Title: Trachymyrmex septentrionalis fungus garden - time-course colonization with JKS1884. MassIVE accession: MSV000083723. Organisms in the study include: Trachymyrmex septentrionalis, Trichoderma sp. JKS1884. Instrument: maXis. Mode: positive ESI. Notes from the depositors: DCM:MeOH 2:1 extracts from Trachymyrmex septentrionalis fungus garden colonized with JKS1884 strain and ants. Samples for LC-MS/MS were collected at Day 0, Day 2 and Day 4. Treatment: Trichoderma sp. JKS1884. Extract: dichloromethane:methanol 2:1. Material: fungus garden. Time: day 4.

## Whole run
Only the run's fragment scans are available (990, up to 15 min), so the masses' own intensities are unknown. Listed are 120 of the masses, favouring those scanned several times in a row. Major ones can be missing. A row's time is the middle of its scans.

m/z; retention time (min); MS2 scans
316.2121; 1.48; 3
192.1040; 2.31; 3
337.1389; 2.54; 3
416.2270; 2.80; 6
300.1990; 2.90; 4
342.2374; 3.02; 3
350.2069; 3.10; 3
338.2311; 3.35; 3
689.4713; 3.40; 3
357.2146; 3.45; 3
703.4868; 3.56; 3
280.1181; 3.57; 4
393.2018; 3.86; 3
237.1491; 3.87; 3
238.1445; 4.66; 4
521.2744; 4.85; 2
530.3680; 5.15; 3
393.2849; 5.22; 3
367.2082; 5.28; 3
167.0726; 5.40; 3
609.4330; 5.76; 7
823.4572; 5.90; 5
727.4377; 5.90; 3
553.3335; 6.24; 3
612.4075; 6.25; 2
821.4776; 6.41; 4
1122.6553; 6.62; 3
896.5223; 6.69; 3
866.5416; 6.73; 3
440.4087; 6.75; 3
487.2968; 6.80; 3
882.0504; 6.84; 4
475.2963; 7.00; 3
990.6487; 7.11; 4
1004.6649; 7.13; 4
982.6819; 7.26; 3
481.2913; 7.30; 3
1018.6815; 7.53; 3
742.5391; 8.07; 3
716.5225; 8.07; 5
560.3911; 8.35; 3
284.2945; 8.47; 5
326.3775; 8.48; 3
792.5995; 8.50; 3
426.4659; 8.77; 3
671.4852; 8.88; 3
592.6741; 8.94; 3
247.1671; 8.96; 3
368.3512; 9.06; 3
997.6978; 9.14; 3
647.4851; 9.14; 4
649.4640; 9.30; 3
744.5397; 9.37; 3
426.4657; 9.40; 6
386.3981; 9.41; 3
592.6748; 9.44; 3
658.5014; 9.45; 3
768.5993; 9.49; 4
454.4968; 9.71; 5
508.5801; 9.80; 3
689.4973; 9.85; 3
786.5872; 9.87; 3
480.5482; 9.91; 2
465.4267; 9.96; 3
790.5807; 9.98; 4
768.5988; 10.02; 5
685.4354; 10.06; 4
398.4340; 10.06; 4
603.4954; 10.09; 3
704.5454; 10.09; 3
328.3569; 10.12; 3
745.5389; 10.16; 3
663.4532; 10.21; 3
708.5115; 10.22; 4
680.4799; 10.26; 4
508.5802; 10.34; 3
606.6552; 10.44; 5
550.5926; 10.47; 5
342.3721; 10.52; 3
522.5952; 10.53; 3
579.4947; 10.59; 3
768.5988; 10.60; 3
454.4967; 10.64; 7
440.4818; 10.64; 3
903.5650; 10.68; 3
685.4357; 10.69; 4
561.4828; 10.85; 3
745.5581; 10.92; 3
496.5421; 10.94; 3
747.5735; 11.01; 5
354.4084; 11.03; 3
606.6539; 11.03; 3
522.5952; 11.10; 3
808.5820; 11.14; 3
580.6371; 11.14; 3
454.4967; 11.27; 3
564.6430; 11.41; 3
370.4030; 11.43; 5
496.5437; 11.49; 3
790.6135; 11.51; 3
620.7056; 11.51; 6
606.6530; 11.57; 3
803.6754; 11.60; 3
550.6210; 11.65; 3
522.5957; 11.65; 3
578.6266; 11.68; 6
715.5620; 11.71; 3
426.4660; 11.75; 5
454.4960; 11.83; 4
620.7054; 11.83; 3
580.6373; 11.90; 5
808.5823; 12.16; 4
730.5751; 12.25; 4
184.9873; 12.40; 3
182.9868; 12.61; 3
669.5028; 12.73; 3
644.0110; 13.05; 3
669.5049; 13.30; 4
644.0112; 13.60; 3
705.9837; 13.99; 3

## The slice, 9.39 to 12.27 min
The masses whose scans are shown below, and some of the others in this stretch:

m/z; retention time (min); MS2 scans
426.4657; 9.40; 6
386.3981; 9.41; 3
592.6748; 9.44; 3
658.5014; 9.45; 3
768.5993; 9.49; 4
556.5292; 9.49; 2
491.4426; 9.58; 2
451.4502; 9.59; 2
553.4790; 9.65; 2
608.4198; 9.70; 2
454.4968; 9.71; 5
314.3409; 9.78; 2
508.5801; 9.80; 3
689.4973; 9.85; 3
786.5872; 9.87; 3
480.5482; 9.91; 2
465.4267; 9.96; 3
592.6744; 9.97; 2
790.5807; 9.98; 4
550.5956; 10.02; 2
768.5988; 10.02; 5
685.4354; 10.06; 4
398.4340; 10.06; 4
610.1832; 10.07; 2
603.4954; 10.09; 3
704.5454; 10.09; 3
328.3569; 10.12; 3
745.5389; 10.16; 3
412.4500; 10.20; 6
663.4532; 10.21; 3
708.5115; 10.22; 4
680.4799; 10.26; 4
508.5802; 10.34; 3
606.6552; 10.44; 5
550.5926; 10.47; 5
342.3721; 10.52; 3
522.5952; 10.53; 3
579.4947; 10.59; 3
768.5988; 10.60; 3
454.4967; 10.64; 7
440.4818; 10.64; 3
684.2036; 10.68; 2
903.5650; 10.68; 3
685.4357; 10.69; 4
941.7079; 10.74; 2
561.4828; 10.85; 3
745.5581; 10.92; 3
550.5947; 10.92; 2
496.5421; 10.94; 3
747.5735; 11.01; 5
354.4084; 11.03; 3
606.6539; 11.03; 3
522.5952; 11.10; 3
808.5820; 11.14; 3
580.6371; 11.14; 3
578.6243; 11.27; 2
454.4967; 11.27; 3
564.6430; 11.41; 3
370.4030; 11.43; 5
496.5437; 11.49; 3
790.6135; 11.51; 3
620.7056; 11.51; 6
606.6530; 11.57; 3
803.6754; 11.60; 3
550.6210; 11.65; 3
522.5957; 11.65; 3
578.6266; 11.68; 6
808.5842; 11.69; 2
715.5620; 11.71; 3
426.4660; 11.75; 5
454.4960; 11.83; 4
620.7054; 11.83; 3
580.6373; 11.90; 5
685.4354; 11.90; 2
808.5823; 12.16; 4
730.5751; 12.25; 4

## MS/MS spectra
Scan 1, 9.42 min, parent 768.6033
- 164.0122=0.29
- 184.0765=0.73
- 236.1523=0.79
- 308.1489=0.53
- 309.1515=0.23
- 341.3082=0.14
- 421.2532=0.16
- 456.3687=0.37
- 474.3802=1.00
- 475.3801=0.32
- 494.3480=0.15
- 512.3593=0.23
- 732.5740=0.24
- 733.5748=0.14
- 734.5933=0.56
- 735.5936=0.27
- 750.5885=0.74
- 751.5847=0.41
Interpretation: Mass differences fit NH3 to 751.5847, H2O + NH3 to 733.5748.

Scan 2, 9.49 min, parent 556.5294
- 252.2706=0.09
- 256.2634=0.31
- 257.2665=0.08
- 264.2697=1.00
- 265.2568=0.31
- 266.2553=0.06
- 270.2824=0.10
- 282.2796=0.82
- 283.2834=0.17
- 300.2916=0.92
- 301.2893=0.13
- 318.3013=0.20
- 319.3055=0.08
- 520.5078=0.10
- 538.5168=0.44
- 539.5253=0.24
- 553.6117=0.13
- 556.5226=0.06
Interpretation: Likely the lipid Cer 34:0;O3 (C34H69NO4, [M+H]+). Confidence 0.79.
Peak formulas, by exact mass:
- 318.3013 C18H40NO3+
- 301.2893 C22H37+
- 300.2916 C18H38NO2+
- 282.2796 C18H36NO+
- 270.2824 C17H36NO+
- 264.2697 C18H34N+
- 256.2634 C16H34NO+
- 252.2706 C17H34N+

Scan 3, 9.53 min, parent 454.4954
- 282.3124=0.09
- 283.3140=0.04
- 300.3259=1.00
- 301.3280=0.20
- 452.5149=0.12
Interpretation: Tentative composition C30H64NO+. Confidence 0.81.
Peak formulas, by exact mass:
- 300.3259 C19H42NO+

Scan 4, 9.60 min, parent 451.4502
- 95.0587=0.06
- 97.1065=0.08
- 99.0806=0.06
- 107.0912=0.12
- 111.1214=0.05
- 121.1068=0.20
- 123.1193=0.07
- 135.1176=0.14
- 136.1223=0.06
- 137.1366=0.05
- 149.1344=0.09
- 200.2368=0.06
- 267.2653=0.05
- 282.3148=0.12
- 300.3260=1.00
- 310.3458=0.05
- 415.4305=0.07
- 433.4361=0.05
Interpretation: Tentative composition C30H59O2+. This scan alone may not settle the call. Some main peaks are unassigned, so the spectrum may be mixed.

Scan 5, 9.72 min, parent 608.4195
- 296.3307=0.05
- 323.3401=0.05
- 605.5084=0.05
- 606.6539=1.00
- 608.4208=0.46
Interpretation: Tentative composition C36H60NNaO3P+. This ion alone may not settle the call.

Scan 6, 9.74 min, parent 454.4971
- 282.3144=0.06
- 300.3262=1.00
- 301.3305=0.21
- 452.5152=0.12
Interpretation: Tentative composition C30H64NO+. Confidence 0.81.
Peak formulas, by exact mass:
- 300.3262 C19H42NO+

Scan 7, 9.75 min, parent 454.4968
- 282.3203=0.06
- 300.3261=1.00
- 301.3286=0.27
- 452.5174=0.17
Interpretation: Tentative composition C30H64NO+. Confidence 0.81.
Peak formulas, by exact mass:
- 300.3261 C19H42NO+

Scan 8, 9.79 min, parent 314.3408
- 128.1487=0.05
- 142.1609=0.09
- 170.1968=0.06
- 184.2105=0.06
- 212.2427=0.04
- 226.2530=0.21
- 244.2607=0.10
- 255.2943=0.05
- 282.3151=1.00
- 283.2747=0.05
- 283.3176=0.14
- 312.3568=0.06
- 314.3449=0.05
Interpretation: Tentative composition C20H44NO+. This scan alone may not settle the call. Confidence 0.79.
Peak formulas, by exact mass:
- 314.3449 precursor
- 282.3151 C19H40N+ loss of CH4O
- 226.2530 C15H32N+ loss of C5H12O
- 142.1609 C9H20N+

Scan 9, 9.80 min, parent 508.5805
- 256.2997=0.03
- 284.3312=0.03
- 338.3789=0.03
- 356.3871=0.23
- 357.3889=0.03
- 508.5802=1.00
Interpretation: Tentative composition C35H74N+. This scan alone may not settle the call.

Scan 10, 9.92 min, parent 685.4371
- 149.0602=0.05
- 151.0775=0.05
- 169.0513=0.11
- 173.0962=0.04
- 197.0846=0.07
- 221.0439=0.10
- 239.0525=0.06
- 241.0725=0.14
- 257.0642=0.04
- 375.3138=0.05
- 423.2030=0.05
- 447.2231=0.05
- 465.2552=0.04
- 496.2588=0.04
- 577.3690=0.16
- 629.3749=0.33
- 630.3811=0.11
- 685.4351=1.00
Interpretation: Tentative composition C42H63NaO4P+. This ion alone may not settle the call.

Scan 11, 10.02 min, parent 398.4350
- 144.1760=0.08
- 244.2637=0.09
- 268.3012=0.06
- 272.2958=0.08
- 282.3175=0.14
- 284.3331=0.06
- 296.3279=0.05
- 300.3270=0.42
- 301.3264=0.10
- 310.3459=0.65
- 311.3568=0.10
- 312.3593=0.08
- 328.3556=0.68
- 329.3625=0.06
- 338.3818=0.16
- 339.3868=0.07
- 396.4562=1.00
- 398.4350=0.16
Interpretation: Tentative composition C26H56NO+. This scan alone may not settle the call.

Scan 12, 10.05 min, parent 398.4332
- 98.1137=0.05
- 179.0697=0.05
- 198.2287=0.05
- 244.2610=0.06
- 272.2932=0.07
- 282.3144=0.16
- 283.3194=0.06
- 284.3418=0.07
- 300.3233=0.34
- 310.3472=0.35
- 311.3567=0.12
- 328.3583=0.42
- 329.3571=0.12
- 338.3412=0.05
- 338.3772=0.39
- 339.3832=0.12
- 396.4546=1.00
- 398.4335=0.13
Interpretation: Tentative composition C26H56NO+. This scan alone may not settle the call.

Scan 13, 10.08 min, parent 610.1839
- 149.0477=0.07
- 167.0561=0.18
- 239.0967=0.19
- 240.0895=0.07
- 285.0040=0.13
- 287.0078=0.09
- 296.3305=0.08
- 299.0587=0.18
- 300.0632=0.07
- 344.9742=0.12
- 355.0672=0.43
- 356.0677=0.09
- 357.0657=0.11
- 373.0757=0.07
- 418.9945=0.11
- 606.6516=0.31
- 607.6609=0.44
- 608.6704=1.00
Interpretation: Reads as siloxane background ion. This scan alone may not settle the call. Confidence 0.93.

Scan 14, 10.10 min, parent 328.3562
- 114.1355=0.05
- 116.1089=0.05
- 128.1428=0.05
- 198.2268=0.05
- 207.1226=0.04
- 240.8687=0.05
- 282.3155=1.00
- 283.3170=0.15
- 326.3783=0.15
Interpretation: Ion C21H46NO+, likely [M+H]+ of C21H45NO; structure open. This scan alone may not settle the call. Confidence 0.84.
Peak formulas, by exact mass:
- 282.3155 C19H40N+ loss of C2H6O

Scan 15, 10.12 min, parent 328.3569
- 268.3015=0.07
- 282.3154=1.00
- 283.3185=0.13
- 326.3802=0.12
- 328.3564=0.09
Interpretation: Tentative composition C21H46NO+. Confidence 0.84.
Peak formulas, by exact mass:
- 328.3564 precursor
- 282.3154 C19H40N+ loss of C2H6O
- 268.3015 C18H38N+ loss of C3H8O

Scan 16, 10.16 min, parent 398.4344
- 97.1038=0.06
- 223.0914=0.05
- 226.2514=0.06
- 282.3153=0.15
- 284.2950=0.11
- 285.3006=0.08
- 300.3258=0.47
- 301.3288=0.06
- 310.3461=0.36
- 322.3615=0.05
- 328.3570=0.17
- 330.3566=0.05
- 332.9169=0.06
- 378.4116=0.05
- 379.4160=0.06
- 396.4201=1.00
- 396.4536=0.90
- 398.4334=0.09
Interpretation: Tentative composition C26H56NO+. This scan alone may not settle the call.

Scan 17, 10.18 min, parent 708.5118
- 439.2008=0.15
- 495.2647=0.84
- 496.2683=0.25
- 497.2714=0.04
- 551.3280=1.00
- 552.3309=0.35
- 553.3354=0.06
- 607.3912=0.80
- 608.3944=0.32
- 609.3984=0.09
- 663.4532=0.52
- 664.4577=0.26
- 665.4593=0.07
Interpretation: Tentative formulas, best first: C37H75NO9P+, score 0.12.

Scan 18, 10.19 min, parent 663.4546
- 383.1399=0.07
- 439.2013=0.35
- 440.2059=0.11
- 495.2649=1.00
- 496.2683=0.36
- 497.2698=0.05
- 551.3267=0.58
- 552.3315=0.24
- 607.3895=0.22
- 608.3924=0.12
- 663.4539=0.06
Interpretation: Tentative composition C42H64O4P+. This ion alone may not settle the call.

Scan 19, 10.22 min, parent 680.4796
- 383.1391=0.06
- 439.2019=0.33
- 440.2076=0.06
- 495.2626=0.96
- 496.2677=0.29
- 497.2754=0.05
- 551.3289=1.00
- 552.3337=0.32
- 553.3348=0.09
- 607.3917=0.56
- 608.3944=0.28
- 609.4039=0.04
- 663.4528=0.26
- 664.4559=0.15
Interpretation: Tentative composition C42H67NO4P+. This scan alone may not settle the call.

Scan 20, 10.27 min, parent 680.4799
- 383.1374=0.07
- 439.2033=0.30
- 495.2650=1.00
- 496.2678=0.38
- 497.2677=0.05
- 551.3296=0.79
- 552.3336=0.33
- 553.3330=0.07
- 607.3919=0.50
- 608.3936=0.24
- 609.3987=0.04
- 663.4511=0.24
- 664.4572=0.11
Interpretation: Tentative composition C42H67NO4P+.

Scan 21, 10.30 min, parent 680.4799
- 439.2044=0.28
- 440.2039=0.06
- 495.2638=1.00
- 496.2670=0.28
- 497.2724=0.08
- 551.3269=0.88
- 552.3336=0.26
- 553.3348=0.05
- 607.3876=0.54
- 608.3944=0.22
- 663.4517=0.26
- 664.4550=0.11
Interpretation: The ion is C42H67NO4P+. This scan alone may not settle the call.

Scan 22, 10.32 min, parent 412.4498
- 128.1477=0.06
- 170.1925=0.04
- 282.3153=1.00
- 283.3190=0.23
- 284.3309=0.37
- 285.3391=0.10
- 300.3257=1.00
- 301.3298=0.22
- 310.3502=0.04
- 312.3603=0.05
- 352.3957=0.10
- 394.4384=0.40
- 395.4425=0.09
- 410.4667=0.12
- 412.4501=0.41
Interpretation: Tentative composition C27H58NO+. Confidence 0.74.
Peak formulas, by exact mass:
- 412.4501 precursor
- 352.3957 C24H50N+ loss of C3H8O
- 310.3502 C21H44N+
- 300.3257 C19H42NO+
- 284.3309 C19H42N+
- 282.3153 C19H40N+

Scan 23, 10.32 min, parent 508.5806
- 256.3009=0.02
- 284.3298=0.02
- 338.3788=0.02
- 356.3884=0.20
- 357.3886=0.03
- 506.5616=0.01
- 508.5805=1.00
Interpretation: Tentative composition C35H74N+. This scan alone may not settle the call.

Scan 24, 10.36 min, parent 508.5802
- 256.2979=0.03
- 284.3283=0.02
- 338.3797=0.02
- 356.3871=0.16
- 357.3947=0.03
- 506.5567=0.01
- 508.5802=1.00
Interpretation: Tentative composition C35H74N+. This scan alone may not settle the call.

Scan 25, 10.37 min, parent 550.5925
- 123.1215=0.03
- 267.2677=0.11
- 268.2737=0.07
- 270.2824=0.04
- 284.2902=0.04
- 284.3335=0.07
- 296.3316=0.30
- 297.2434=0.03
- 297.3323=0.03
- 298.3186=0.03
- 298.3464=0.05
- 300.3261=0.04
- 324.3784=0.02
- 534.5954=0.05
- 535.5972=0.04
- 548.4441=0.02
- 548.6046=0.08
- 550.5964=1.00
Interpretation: Tentative composition C37H76NO+. This scan alone may not settle the call. Confidence 0.80.
Peak formulas, by exact mass:
- 550.5964 precursor
- 300.3261 C19H42NO+
- 298.3464 C20H44N+
- 296.3316 C20H42N+
- 284.3335 C19H42N+
- 270.2824 C17H36NO+

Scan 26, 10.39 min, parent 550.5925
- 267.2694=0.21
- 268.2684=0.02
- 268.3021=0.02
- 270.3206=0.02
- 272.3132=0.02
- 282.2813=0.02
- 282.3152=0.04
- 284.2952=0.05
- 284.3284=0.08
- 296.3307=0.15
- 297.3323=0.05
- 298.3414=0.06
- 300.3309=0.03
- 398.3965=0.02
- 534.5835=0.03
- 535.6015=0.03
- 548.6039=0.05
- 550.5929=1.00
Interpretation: Tentative composition C37H76NO+. This scan alone may not settle the call. Confidence 0.81.
Peak formulas, by exact mass:
- 550.5929 precursor
- 296.3307 C20H42N+
- 284.2952 C18H38NO+
- 282.3152 C19H40N+
- 282.2813 C18H36NO+
- 268.3021 C18H38N+
- 267.2694 C18H35O+

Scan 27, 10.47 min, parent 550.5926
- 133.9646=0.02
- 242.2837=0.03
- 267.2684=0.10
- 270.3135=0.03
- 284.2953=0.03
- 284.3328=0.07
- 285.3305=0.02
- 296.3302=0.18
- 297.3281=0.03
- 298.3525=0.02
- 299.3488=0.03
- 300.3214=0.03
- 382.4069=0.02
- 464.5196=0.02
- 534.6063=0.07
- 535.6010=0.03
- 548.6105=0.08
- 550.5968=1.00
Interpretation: Tentative composition C37H76NO+.

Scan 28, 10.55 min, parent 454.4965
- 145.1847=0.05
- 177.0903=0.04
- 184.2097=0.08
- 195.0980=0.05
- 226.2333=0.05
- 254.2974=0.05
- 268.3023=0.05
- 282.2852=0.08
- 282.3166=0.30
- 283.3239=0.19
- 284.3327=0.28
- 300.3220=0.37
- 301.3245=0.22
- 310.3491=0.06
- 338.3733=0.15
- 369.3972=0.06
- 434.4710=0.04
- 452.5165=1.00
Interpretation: Tentative composition C30H64NO+. This scan alone may not settle the call.

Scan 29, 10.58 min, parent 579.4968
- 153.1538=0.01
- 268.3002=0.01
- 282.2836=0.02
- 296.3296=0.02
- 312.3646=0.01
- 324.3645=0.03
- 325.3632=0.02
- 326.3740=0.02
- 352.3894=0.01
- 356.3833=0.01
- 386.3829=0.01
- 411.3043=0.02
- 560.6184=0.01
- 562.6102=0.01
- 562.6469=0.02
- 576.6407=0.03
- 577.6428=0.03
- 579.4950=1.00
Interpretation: Tentative composition C34H68NaO5+. This ion alone may not settle the call.

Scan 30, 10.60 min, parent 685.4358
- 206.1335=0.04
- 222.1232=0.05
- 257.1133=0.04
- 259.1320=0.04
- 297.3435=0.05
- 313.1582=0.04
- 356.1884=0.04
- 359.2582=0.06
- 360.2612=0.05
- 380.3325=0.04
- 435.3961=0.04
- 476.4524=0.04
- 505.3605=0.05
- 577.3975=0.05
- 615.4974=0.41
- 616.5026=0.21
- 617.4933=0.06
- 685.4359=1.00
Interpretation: Reads as siloxane background ion. This scan alone may not settle the call. Confidence 0.91.

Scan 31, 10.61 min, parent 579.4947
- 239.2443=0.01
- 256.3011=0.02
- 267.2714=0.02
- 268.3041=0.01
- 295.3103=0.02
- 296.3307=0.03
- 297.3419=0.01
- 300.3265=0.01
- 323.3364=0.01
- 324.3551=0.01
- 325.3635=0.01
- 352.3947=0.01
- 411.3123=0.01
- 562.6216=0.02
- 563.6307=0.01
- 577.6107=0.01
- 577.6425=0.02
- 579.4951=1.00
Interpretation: The ion is C34H68NaO5+. This ion alone may not settle the call.

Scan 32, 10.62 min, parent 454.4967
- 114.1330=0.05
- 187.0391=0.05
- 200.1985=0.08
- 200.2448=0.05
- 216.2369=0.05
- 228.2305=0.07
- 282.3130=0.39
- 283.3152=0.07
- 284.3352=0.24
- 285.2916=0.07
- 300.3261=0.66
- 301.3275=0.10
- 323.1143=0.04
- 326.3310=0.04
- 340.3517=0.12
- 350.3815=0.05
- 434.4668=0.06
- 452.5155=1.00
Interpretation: Tentative composition C30H64NO+. This scan alone may not settle the call.

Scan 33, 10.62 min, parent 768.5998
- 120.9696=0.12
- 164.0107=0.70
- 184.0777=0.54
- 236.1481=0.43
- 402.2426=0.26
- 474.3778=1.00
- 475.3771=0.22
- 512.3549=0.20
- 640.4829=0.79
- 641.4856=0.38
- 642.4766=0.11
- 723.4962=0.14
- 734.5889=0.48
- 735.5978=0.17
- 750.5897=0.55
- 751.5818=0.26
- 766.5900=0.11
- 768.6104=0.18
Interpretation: Mass differences fit NH3 to 751.5818.

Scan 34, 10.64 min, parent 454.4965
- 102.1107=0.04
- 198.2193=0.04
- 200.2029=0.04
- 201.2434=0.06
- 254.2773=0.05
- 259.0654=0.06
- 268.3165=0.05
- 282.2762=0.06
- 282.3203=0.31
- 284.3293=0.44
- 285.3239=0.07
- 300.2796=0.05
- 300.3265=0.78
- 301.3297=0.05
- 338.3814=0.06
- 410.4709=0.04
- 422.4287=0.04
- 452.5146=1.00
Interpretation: Tentative composition C30H64NO+. This scan alone may not settle the call.

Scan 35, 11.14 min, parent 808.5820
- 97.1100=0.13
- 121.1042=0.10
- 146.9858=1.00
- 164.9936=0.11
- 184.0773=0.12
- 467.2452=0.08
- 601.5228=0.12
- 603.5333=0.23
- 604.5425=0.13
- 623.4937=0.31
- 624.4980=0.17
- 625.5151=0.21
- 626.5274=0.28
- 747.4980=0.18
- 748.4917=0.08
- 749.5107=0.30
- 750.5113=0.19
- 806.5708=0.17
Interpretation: Tentative composition C44H84NNaO8P+. Confidence 0.52. Likely class: Glycerophospholipids.
Peak formulas, by exact mass:
- 750.5113 C40H74NNaO8P+ loss of C4H10
- 749.5107 C41H75NaO8P+ loss of C3H9N
- 184.0773 C12H10NO+
- 164.9936 C2H7NaO5P+
- 146.9858 C4H4O4P+

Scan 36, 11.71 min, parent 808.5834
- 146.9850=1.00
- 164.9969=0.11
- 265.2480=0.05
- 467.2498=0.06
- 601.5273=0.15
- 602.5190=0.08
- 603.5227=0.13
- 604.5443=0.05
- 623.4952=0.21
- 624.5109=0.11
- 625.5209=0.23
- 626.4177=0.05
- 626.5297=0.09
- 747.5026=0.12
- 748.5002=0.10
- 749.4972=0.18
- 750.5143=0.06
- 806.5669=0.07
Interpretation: Tentative composition C44H84NNaO8P+. Confidence 0.52. Likely class: Glycerophospholipids.
Peak formulas, by exact mass:
- 146.9850 C4H4O4P+

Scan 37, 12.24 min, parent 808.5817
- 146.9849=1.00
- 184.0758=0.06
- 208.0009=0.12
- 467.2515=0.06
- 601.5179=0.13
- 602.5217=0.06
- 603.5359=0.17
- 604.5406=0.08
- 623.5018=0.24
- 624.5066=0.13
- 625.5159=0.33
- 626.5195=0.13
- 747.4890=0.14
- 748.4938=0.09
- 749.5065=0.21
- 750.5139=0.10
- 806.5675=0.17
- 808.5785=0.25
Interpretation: Tentative composition C44H84NNaO8P+. Confidence 0.52. Likely class: Glycerophospholipids.
Peak formulas, by exact mass:
- 808.5785 precursor
- 184.0758 C12H10NO+
- 146.9849 C4H4O4P+

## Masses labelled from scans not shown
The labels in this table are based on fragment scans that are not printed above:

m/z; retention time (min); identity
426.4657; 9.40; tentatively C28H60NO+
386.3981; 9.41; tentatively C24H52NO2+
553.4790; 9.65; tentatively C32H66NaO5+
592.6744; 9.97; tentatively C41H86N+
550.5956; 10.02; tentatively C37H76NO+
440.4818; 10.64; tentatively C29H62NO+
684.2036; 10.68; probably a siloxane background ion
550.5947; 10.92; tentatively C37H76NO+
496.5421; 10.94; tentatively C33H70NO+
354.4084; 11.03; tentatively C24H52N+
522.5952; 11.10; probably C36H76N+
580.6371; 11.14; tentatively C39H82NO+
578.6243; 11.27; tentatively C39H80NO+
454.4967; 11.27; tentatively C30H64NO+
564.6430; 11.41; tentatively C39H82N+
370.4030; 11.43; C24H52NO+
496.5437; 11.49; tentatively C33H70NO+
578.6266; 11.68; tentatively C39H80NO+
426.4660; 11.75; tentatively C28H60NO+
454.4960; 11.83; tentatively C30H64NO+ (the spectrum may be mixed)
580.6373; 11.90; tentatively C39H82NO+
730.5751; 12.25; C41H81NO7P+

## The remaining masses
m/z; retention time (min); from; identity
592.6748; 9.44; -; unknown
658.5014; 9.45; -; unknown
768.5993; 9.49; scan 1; unknown
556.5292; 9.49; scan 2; likely Cer 34:0;O3, C34H69NO4 [M+H]+
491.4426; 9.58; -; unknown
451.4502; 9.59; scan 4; tentatively C30H59O2+ (the spectrum may be mixed)
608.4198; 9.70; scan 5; tentatively C36H60NNaO3P+
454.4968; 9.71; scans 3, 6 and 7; tentatively C30H64NO+
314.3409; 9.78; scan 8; tentatively C20H44NO+
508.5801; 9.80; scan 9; tentatively C35H74N+
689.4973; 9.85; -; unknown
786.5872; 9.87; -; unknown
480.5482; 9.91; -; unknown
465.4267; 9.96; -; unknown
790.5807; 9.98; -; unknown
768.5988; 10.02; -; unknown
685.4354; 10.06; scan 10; tentatively C42H63NaO4P+
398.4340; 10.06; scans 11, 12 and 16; tentatively C26H56NO+
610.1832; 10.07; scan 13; probably a siloxane background ion
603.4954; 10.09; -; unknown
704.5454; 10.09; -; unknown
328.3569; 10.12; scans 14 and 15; probably C21H45NO [M+H]+
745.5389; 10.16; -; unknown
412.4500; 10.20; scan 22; tentatively C27H58NO+
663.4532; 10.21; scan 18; tentatively C42H64O4P+
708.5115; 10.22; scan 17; unknown
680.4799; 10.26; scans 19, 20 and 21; tentatively C42H67NO4P+
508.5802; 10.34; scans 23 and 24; tentatively C35H74N+
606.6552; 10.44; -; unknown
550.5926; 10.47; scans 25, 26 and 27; tentatively C37H76NO+
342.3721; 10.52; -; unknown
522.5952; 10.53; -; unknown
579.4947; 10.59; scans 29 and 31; tentatively C34H68NaO5+
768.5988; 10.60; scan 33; unknown
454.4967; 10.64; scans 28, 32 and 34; tentatively C30H64NO+
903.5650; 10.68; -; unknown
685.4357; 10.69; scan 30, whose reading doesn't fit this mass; unknown
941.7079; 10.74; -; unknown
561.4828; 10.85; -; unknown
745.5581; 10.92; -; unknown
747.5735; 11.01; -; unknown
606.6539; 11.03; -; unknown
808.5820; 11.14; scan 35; tentatively C44H84NNaO8P+
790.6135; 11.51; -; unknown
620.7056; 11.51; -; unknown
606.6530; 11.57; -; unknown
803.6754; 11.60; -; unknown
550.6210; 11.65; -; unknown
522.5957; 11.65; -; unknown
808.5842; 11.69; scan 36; tentatively C44H84NNaO8P+
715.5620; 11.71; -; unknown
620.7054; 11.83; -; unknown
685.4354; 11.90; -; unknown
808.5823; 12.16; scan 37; tentatively C44H84NNaO8P+